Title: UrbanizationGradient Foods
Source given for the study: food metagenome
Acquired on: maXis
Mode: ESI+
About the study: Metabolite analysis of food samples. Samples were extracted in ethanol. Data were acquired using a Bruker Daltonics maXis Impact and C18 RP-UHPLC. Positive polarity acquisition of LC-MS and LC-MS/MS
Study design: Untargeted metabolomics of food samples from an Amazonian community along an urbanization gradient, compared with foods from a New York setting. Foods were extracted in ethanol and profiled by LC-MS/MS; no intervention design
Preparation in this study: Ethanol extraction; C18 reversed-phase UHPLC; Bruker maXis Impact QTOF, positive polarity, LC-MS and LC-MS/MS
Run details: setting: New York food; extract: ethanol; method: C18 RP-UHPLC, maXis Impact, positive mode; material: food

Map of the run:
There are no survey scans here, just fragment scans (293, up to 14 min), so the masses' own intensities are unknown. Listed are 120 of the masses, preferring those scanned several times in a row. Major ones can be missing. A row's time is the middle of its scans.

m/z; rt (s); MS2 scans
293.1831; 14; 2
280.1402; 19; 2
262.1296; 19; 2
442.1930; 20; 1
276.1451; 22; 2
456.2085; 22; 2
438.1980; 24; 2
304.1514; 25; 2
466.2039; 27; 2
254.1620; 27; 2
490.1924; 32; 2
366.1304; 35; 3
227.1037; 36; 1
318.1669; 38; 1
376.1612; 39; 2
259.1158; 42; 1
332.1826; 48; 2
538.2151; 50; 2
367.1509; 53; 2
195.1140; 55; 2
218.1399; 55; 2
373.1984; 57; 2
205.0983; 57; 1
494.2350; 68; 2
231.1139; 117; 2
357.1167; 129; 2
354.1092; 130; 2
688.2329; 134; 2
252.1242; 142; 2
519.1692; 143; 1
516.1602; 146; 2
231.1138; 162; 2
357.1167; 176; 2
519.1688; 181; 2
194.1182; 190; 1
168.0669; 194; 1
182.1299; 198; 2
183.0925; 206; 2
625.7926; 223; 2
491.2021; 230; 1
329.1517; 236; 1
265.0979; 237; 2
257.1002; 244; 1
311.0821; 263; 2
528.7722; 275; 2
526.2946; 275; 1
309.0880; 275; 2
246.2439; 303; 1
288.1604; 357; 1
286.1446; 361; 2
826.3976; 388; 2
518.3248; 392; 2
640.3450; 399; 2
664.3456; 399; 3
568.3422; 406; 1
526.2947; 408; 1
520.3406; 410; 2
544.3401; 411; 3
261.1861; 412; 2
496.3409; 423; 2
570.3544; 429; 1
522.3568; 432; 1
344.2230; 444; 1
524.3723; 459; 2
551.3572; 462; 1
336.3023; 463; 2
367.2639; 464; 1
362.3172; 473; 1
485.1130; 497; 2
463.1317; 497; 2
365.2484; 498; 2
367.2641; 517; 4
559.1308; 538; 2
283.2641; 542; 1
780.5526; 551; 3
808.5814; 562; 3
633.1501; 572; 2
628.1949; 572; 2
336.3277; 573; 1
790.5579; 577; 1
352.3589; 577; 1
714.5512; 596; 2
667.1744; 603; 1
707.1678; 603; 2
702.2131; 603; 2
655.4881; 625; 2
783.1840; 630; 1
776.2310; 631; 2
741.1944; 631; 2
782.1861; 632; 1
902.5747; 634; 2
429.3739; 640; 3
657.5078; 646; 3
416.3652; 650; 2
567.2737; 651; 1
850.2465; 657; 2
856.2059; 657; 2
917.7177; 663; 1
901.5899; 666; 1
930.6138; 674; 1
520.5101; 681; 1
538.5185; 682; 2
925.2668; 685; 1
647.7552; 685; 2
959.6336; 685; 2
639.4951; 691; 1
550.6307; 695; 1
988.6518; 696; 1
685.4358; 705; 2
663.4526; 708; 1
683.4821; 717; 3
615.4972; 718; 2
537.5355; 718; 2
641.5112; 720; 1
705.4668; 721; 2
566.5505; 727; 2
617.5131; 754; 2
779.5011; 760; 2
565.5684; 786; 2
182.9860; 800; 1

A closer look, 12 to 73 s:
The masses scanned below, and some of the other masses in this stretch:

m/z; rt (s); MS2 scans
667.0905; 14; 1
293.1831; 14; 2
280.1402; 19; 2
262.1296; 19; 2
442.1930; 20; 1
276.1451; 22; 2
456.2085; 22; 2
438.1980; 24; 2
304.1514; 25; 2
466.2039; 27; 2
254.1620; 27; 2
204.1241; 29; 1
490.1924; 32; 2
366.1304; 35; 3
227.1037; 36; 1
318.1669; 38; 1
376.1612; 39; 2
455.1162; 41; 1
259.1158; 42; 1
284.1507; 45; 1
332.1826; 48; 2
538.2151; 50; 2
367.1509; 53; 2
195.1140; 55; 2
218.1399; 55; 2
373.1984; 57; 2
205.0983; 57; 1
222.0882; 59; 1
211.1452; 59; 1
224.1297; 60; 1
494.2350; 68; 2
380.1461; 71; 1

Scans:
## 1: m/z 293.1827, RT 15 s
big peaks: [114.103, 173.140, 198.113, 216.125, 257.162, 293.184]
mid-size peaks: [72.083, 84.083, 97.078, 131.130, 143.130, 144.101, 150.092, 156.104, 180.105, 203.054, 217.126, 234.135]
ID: Ion C11H25N4O5+, likely [M+H]+ of C11H24N4O5; structure open. Estimated probability 0.91.
Candidates for C11H24N4O5 [M+H]+, with the chance of each: NC(N)=NCCCCNCC(=O)C(O)C(O)C(O)CO (in silico), p=0.06; NC(N)=NCCCCNC(C=O)C(O)C(O)C(O)CO (in silico), p=0.05; something else, p=0.89
Peaks: 114.103 = C5H12N3+ (loss of C6H13NO5); 131.130 = C5H15N4+ (loss of C6H10O5); 143.130 = C6H15N4+ (loss of C5H10O5); 150.092 = C9H12NO+; 156.104 = C8H14NO2+ (loss of C3H11N3O3); 173.140 = C7H17N4O+ (loss of C4H8O4); 198.113 = C10H16NO3+; 216.125 = C10H18NO4+ (loss of CH7N3O); 234.135 = C10H20NO5+ (loss of CH5N3); 257.162 = C11H21N4O3+ (loss of 2 H2O); 293.184 = C11H25N4O5+ precursor

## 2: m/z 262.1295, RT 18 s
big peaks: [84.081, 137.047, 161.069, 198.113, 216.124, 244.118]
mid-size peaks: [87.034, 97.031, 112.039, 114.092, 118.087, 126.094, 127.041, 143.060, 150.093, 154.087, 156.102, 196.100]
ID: Composition C11H20NO6+; not identified further. This ion alone may not settle the call. Estimated probability 0.97.
Peaks: 84.081 = C5H10N+ (loss of C6H10O6); 112.039 = C5H6NO2+ (loss of C6H14O4); 114.092 = C6H12NO+ (loss of C5H8O5); 118.087 = C5H12NO2+ (loss of C6H8O4); 137.047 = C7H7NO2+•; 150.093 = C9H12NO+; 154.087 = C8H12NO2+ (loss of C3H8O4); 198.113 = C10H16NO3+ (loss of CH2O2 + H2O); 216.124 = C10H18NO4+ (loss of CH2O2)

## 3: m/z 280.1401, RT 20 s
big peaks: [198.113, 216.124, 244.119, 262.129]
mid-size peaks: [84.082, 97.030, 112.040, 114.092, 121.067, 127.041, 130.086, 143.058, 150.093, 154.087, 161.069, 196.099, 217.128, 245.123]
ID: Ion C11H22NO7+, likely [M+H]+ of C11H21NO7; structure open. Estimated probability 0.99.
Candidates for C11H21NO7 [M+H]+, with the chance of each: CC(C)C(NCC(=O)C(O)C(O)C(O)CO)C(=O)O, p=0.22; N-(1-Deoxy-1-fructosyl)valine, CC(C)C(NCC1(O)OC(CO)C(O)C1O)C(=O)O, p=0.20; N-(1-deoxy-fructopyranos-1-yl)-valine betaine, CC(C)C(NCC1(O)OCC(O)C(O)C1O)C(=O)O, p=0.19; CC(C)C(NC(C=O)C(O)C(O)C(O)CO)C(=O)O, p=0.08; something else, p=0.31
Peaks: 84.082 = C5H10N+ (loss of C6H12O7); 112.040 = C5H6NO2+; 114.092 = C6H12NO+ (loss of C5H10O6); 121.067 = C8H9O+; 127.041 = C6H7O3+; 130.086 = C6H12NO2+ (loss of C5H10O5); 150.093 = C9H12NO+; 154.087 = C8H12NO2+; 196.099 = C10H14NO3+; 198.113 = C10H16NO3+; 216.124 = C10H18NO4+ (loss of CH2O2 + H2O); 244.119 = C11H18NO5+ (loss of 2 H2O); 262.129 = C11H20NO6+ (loss of H2O)

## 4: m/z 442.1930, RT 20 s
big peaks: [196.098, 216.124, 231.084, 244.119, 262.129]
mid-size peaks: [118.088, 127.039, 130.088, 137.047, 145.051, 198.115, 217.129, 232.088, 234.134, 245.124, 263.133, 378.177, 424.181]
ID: Ion C17H32NO12+, likely [M+H]+ of C17H31NO12; structure open. Estimated probability 0.96.
Peaks: 118.088 = C5H12NO2+; 127.039 = C6H7O3+; 130.088 = C6H12NO2+; 145.051 = C6H9O4+; 196.098 = C10H14NO3+; 198.115 = C10H16NO3+; 216.124 = C10H18NO4+; 234.134 = C10H20NO5+; 244.119 = C11H18NO5+ (loss of C6H14O7); 262.129 = C11H20NO6+ (loss of C6H12O6); 378.177 = C16H28NO9+ (loss of CH2O2 + H2O)

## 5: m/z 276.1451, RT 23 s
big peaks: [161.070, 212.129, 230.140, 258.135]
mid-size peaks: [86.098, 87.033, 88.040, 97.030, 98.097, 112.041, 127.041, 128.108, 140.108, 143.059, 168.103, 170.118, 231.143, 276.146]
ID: Composition C12H22NO6+; not identified further. Estimated probability 1.00. Likely class: Carboxylic acids and derivatives.
Peaks: 86.098 = C5H12N+ (loss of C7H10O6); 88.040 = C3H6NO2+ (loss of C9H16O4); 98.097 = C6H12N+ (loss of C6H10O6); 112.041 = C5H6NO2+ (loss of C7H16O4); 127.041 = C6H7O3+ (loss of C6H15NO3); 128.108 = C7H14NO+ (loss of C5H8O5); 140.108 = C8H14NO+ (loss of C4H8O5); 168.103 = C9H14NO2+ (loss of C3H8O4); 170.118 = C9H16NO2+ (loss of C3H6O4); 212.129 = C11H18NO3+ (loss of CH2O2 + H2O); 230.140 = C11H20NO4+ (loss of CH2O2); 258.135 = C12H20NO5+ (loss of H2O); 276.146 = C12H22NO6+ precursor

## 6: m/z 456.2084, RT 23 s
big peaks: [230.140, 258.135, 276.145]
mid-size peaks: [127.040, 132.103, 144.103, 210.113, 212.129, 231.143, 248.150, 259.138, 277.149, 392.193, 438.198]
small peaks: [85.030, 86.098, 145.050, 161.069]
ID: Ion C18H34NO12+, likely [M+H]+ of C18H33NO12; structure open. Estimated probability 0.98.
Candidates for C18H33NO12 [M+H]+, with the chance of each: CC(C)CC(NCC1(O)OCC(O)C(OC2OC(CO)C(O)C(O)C2O)C1O)C(=O)O, p=0.23; CC(C)CC(NCC1(O)OC(CO)C(OC2OC(CO)C(O)C(O)C2O)C1O)C(=O)O, p=0.13; something else, p=0.64
Peaks: 127.040 = C6H7O3+; 132.103 = C6H14NO2+; 144.103 = C7H14NO2+; 145.050 = C6H9O4+; 210.113 = C11H16NO3+; 212.129 = C11H18NO3+; 230.140 = C11H20NO4+; 248.150 = C11H22NO5+; 258.135 = C12H20NO5+ (loss of C6H14O7); 276.145 = C12H22NO6+ (loss of C6H12O6); 392.193 = C17H30NO9+ (loss of CH2O2 + H2O); 438.198 = C18H32NO11+ (loss of H2O)

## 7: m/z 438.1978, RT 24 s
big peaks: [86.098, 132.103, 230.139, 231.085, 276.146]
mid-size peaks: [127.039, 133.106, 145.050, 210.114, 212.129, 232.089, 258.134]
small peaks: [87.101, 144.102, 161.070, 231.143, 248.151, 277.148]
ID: Elutes with scan 6, and the two masses fit one molecule, C18H33NO12, as [M+H]+ there and [M+H-H2O]+ here. So this ion is probably C18H32NO11+.
Candidates for C18H33NO12 [M+H-H2O]+, with the chance of each: CC(C)CC(NCC1(O)OC(CO)C(OC2OC(CO)C(O)C(O)C2O)C1O)C(=O)O, p=0.10; CC(C)CC(NCC1(O)OCC(O)C(OC2OC(CO)C(O)C(O)C2O)C1O)C(=O)O, p=0.04; something else, p=0.86
Peaks: 86.098 = C5H12N+; 132.103 = C6H14NO2+; 210.114 = C11H16NO3+; 212.129 = C11H18NO3+; 230.139 = C11H20NO4+; 276.146 = C12H22NO6+ (loss of C6H10O5)

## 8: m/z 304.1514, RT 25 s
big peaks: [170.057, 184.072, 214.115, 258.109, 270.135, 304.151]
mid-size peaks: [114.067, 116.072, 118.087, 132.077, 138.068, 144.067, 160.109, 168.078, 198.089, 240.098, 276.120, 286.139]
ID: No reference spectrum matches. Formula: undetermined. Mass differences fit C2H4 to 276.120. Low-mass fragments fit 170.057 C6H8N3O3+, 144.067 C6H10NO3+, 118.087 C5H12NO2+, 116.072 C5H10NO2+, 114.067 C4H8N3O+.

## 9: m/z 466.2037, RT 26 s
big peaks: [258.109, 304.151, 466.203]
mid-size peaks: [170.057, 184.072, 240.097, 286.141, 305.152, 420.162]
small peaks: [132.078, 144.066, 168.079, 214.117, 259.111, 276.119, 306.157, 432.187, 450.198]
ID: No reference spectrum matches. Formula: undetermined. Mass differences fit C6H10O5 to 304.151. Low-mass fragments fit 170.057 C6H8N3O3+.

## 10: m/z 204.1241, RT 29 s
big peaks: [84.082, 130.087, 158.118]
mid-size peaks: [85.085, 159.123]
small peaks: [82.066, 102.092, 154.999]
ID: Composition C9H18NO4+; not identified further. Estimated probability 1.00. Likely class: Carboxylic acids and derivatives.
Peaks: 84.082 = C5H10N+ (loss of C4H8O4); 102.092 = C5H12NO+ (loss of C4H6O3); 130.087 = C6H12NO2+ (loss of C3H6O2); 158.118 = C8H16NO2+ (loss of CH2O2)

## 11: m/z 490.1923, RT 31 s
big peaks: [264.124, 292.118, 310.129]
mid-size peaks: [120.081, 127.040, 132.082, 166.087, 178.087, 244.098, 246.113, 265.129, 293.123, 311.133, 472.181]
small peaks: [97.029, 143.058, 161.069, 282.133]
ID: Ion C21H32NO12+, likely [M+H]+ of C21H31NO12; structure open. Estimated probability 0.99.
Candidates for C21H31NO12 [M+H]+, with the chance of each: O=C(O)C(Cc1ccccc1)NCC1(O)OCC(O)C(OC2OC(CO)C(O)C(O)C2O)C1O, p=0.24; O=C(O)C(Cc1ccccc1)NCC1(O)OC(CO)C(OC2OC(CO)C(O)C(O)C2O)C1O (in silico), p=0.06; something else, p=0.70
Peaks: 120.081 = C8H10N+; 127.040 = C6H7O3+; 132.082 = C9H10N+; 166.087 = C9H12NO2+; 178.087 = C10H12NO2+; 244.098 = C14H14NO3+; 264.124 = C14H18NO4+; 292.118 = C15H18NO5+ (loss of C6H14O7); 310.129 = C15H20NO6+ (loss of C6H12O6)

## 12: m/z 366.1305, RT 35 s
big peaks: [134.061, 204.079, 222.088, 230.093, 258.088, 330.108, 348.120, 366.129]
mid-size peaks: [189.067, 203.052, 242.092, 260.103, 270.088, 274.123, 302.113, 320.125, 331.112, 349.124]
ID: Composition C16H20N3O7+; not identified further. Estimated probability 0.91.
Peaks: 134.061 = C8H8NO+; 189.067 = C10H9N2O2+ (loss of C6H11NO5); 222.088 = C10H12N3O3+ (loss of C6H8O4); 230.093 = C9H14N2O5+•; 258.088 = C13H12N3O3+ (loss of C3H8O4); 260.103 = C13H14N3O3+ (loss of C3H6O4); 270.088 = C14H12N3O3+; 302.113 = C12H18N2O7+•; 320.125 = C15H18N3O5+ (loss of CH2O2); 348.120 = C16H18N3O6+ (loss of H2O); 366.129 = C16H20N3O7+ precursor

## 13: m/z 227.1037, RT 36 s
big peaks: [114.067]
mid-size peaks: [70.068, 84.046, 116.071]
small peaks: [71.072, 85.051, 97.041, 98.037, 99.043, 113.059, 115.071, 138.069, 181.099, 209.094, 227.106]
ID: Best ion formula, uncertain: C10H15N2O4+. This spectrum alone may not be enough to confirm it.

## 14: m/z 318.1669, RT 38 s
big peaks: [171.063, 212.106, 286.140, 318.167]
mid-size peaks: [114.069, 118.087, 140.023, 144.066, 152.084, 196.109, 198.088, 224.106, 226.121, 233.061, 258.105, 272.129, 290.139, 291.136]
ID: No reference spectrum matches. Formula: undetermined. Low-mass fragments fit 144.066 C6H10NO3+, 118.087 C5H12NO2+.

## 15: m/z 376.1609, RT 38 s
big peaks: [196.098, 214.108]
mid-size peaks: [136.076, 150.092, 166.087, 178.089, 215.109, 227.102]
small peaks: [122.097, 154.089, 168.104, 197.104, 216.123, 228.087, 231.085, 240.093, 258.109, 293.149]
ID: Ion C16H26NO9+, likely [M+H]+ of C16H25NO9; structure open. Estimated probability 0.93.
Peaks: 136.076 = C8H10NO+; 150.092 = C9H12NO+; 166.087 = C9H12NO2+; 178.089 = C10H12NO2+ (loss of C6H14O7); 196.098 = C10H14NO3+ (loss of C6H12O6); 214.108 = C10H16NO4+ (loss of C6H10O5)

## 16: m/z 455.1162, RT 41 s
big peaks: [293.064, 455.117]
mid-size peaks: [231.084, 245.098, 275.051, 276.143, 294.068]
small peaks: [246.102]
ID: Ion C18H24NaO12+, likely [M+Na]+ of C18H24O12; structure open. Estimated probability 0.95.
Candidates for C18H24O12 [M+Na]+, with the chance of each: Griselinoside, COC(=O)C1=COC(OC2OC(CO)C(O)C(O)C2O)C2C(C(=O)OC)CC(=O)C12, p=0.24; Asperulosidic acid, CC(=O)OCC1=CC(O)C2C(C(=O)O)=COC(OC3OC(CO)C(O)C(O)C3O)C12, p=0.08; something else, p=0.68
Peaks: 245.098 = C18H13O+; 293.064 = C12H14NaO7+ (loss of C6H10O5); 455.117 = C18H24NaO12+ precursor

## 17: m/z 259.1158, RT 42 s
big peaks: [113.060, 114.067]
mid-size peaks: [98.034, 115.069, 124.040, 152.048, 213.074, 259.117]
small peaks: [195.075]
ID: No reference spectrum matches. Formula: undetermined. Mass differences fit C2H6O to 213.074.

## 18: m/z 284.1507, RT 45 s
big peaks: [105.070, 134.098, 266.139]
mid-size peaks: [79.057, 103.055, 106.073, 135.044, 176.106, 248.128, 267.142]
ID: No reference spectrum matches. Formula: undetermined. Low-mass fragments fit 134.098 C9H12N+, 105.070 C8H9+, 103.055 C8H7+.

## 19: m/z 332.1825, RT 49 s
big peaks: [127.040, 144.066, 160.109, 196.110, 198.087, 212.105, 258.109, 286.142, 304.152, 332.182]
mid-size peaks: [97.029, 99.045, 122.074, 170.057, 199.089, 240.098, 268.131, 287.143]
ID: Best ion formula, uncertain: C14H26N3O6+. Estimated probability 0.54.
Peaks: 97.029 = C5H5O2+; 99.045 = C5H7O2+; 127.040 = C6H7O3+; 144.066 = C6H10NO3+ (loss of C8H16N2O3); 160.109 = C6H14N3O2+ (loss of C8H12O4); 170.057 = C6H8N3O3+ (loss of C8H18O3); 196.110 = C9H14N3O2+ (loss of C5H12O4); 212.105 = C9H14N3O3+ (loss of C5H12O3); 258.109 = C10H16N3O5+ (loss of C4H10O); 268.131 = C12H18N3O4+; 286.142 = C12H20N3O5+ (loss of C2H6O); 304.152 = C12H22N3O6+ (loss of C2H4); 332.182 = C14H26N3O6+ precursor

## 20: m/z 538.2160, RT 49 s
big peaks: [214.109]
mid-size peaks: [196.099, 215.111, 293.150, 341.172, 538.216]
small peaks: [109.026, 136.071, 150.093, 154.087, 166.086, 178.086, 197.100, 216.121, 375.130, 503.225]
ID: Best ion formula, uncertain: C22H36NO14+. Estimated probability 0.62.
Peaks: 196.099 = C10H14NO3+; 214.109 = C10H16NO4+; 538.216 = C22H36NO14+ precursor

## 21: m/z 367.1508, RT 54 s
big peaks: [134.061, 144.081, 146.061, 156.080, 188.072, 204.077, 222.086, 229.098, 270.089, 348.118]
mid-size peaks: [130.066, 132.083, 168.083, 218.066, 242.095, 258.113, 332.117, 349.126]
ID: Tentatively 1-beta-D-Glucopyranosyl-L-tryptophan, NC(Cc1cn(C2OC(CO)C(O)C(O)C2O)c2ccccc12)C(=O)O (C17H22N2O7, [M+H]+). Estimated probability 0.67.
Candidates for C17H22N2O7 [M+H]+, with the chance of each: 1-beta-D-Glucopyranosyl-L-tryptophan, NC(Cc1cn(C2OC(CO)C(O)C(O)C2O)c2ccccc12)C(=O)O, p=0.67; Tryptophan 2-C-mannoside, NC(Cc1c(C2OC(CO)C(O)C(O)C2O)[nH]c2ccccc12)C(=O)O, p=0.09; something else, p=0.24
Peaks: 130.066 = C9H8N+; 134.061 = C8H8NO+; 144.081 = C10H10N+; 146.061 = C9H8NO+; 188.072 = C11H10NO2+ (loss of C6H13NO5); 229.098 = C13H13N2O2+ (loss of C4H10O5); 242.095 = C15H14O3+•; 258.113 = C15H16NO3+ (loss of C2H7NO4); 332.117 = C17H18NO6+ (loss of H2O + NH3)

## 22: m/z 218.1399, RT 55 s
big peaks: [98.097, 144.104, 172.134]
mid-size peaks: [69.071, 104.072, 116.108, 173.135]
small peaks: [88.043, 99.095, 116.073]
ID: Composition C10H20NO4+; not identified further. Estimated probability 1.00.
Peaks: 69.071 = C5H9+ (loss of C5H11NO4); 98.097 = C6H12N+ (loss of C4H8O4); 104.072 = C4H10NO2+ (loss of C6H10O2); 116.108 = C6H14NO+ (loss of C4H6O3); 144.104 = C7H14NO2+ (loss of C3H6O2); 172.134 = C9H18NO2+ (loss of CH2O2)

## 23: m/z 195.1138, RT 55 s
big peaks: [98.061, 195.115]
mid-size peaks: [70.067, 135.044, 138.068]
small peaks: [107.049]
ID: Composition C10H15N2O2+; not identified further. Estimated probability 1.00.
Peaks: 98.061 = C5H8NO+ (loss of C5H7NO); 107.049 = C7H7O+ (loss of C3H8N2O); 135.044 = C8H7O2+ (loss of C2H8N2); 195.115 = C10H15N2O2+ precursor

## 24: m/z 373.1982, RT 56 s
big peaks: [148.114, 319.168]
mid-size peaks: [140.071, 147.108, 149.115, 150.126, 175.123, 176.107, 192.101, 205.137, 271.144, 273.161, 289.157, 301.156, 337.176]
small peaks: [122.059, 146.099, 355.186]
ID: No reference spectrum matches. Formula: undetermined. Mass differences fit 3 H2O to 319.168. Low-mass fragments fit 148.114 C10H14N+.

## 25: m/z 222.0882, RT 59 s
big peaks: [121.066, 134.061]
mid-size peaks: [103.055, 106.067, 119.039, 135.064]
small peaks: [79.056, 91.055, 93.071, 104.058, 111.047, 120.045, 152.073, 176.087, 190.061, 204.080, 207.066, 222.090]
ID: Ion C10H12N3O3+, likely [M+H]+ of C10H11N3O3; structure open. Estimated probability 0.79.
Peaks: 93.071 = C7H9+ (loss of C3H3N3O3); 103.055 = C8H7+ (loss of C2H5N3O3); 106.067 = C7H8N+ (loss of C3H4N2O3); 121.066 = C8H9O+ (loss of C2H3N3O2); 134.061 = C8H8NO+ (loss of C2H4N2O2); 222.090 = C10H12N3O3+ precursor

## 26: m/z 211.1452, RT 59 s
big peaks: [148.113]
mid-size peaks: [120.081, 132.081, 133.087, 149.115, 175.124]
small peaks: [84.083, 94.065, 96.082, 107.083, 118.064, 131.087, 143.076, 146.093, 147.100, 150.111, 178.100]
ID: Ion C11H19N2O2+, likely [M+H]+ of C11H18N2O2; structure open. Estimated probability 0.91.
Peaks: 94.065 = C6H8N+ (loss of C5H11NO2); 120.081 = C8H10N+ (loss of C3H9NO2); 132.081 = C9H10N+; 148.113 = C10H14N+ (loss of CH5NO2); 175.124 = C11H15N2+ (loss of 2 H2O)

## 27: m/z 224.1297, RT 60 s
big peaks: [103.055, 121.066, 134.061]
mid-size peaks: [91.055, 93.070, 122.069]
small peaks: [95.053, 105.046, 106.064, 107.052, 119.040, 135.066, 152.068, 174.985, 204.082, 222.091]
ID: Composition C12H18NO3+; not identified further. Estimated probability 1.00.
Peaks: 91.055 = C7H7+ (loss of C5H11NO3); 93.070 = C7H9+ (loss of C5H9NO3); 103.055 = C8H7+ (loss of C4H11NO3); 121.066 = C8H9O+ (loss of C4H9NO2); 134.061 = C8H8NO+ (loss of C4H10O2)

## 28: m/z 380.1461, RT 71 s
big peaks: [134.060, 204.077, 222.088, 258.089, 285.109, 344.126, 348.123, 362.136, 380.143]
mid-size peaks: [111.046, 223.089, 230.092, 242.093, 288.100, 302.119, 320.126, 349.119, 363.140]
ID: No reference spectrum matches. Tentative formulas, best first: C17H22N3O7+, score 0.84. Top candidate: [M+H]+ of C17H21N3O7. Under C17H22N3O7+: peaks explained: 362.136 C17H20N3O6+, 348.123 C16H18N3O6+, 344.126 C17H18N3O5+, 320.126 C15H18N3O5+, 288.100 C14H14N3O4+, 285.109 C12H17N2O6+, 258.089 C13H12N3O3+, 242.093 C13H12N3O2+, 222.088 C10H12N3O3+, 204.077 C10H10N3O2+, 134.060 C8H8NO+. Mass differences fit H2O to 362.136, 2 H2O to 344.126, C2H4O2 to 320.126.

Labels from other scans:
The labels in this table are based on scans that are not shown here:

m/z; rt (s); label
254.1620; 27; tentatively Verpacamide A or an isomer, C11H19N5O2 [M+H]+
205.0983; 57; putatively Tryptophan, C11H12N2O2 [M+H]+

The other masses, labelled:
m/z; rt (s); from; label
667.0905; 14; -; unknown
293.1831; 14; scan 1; probably C11H24N4O5 [M+H]+
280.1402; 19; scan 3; probably C11H21NO7 [M+H]+
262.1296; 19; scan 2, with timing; probably [M+H-H2O]+ of the molecule that gives 280.1402 (C11H21NO7)
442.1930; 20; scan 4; probably C17H31NO12 [M+H]+
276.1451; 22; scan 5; C12H22NO6+
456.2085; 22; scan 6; probably C18H33NO12 [M+H]+
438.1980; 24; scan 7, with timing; probably [M+H-H2O]+ of the molecule that gives 456.2085 (C18H33NO12)
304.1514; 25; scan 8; unknown
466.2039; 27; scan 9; unknown
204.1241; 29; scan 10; C9H18NO4+
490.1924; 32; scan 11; probably C21H31NO12 [M+H]+
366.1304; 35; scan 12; C16H20N3O7+
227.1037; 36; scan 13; tentatively C10H15N2O4+
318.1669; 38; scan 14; unknown
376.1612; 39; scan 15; probably C16H25NO9 [M+H]+
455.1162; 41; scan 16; probably C18H24O12 [M+Na]+
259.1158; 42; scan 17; unknown
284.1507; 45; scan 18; unknown
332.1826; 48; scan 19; tentatively C14H26N3O6+
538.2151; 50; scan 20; tentatively C22H36NO14+
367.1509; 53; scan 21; tentatively 1-beta-D-Glucopyranosyl-L-tryptophan, C17H22N2O7 [M+H]+
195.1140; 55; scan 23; C10H15N2O2+
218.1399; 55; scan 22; C10H20NO4+
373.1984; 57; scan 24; unknown
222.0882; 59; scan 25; probably C10H11N3O3 [M+H]+
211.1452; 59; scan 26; probably C11H18N2O2 [M+H]+
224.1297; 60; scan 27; C12H18NO3+
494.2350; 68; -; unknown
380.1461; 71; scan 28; unknown

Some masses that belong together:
- At 19 s, 2 masses probably come from one molecule, C11H21NO7: 280.1402 [M+H]+ and 262.1296 [M+H-H2O]+.
- At 22 s, 2 masses probably come from one molecule, C18H33NO12: 456.2085 [M+H]+ and 438.1980 [M+H-H2O]+.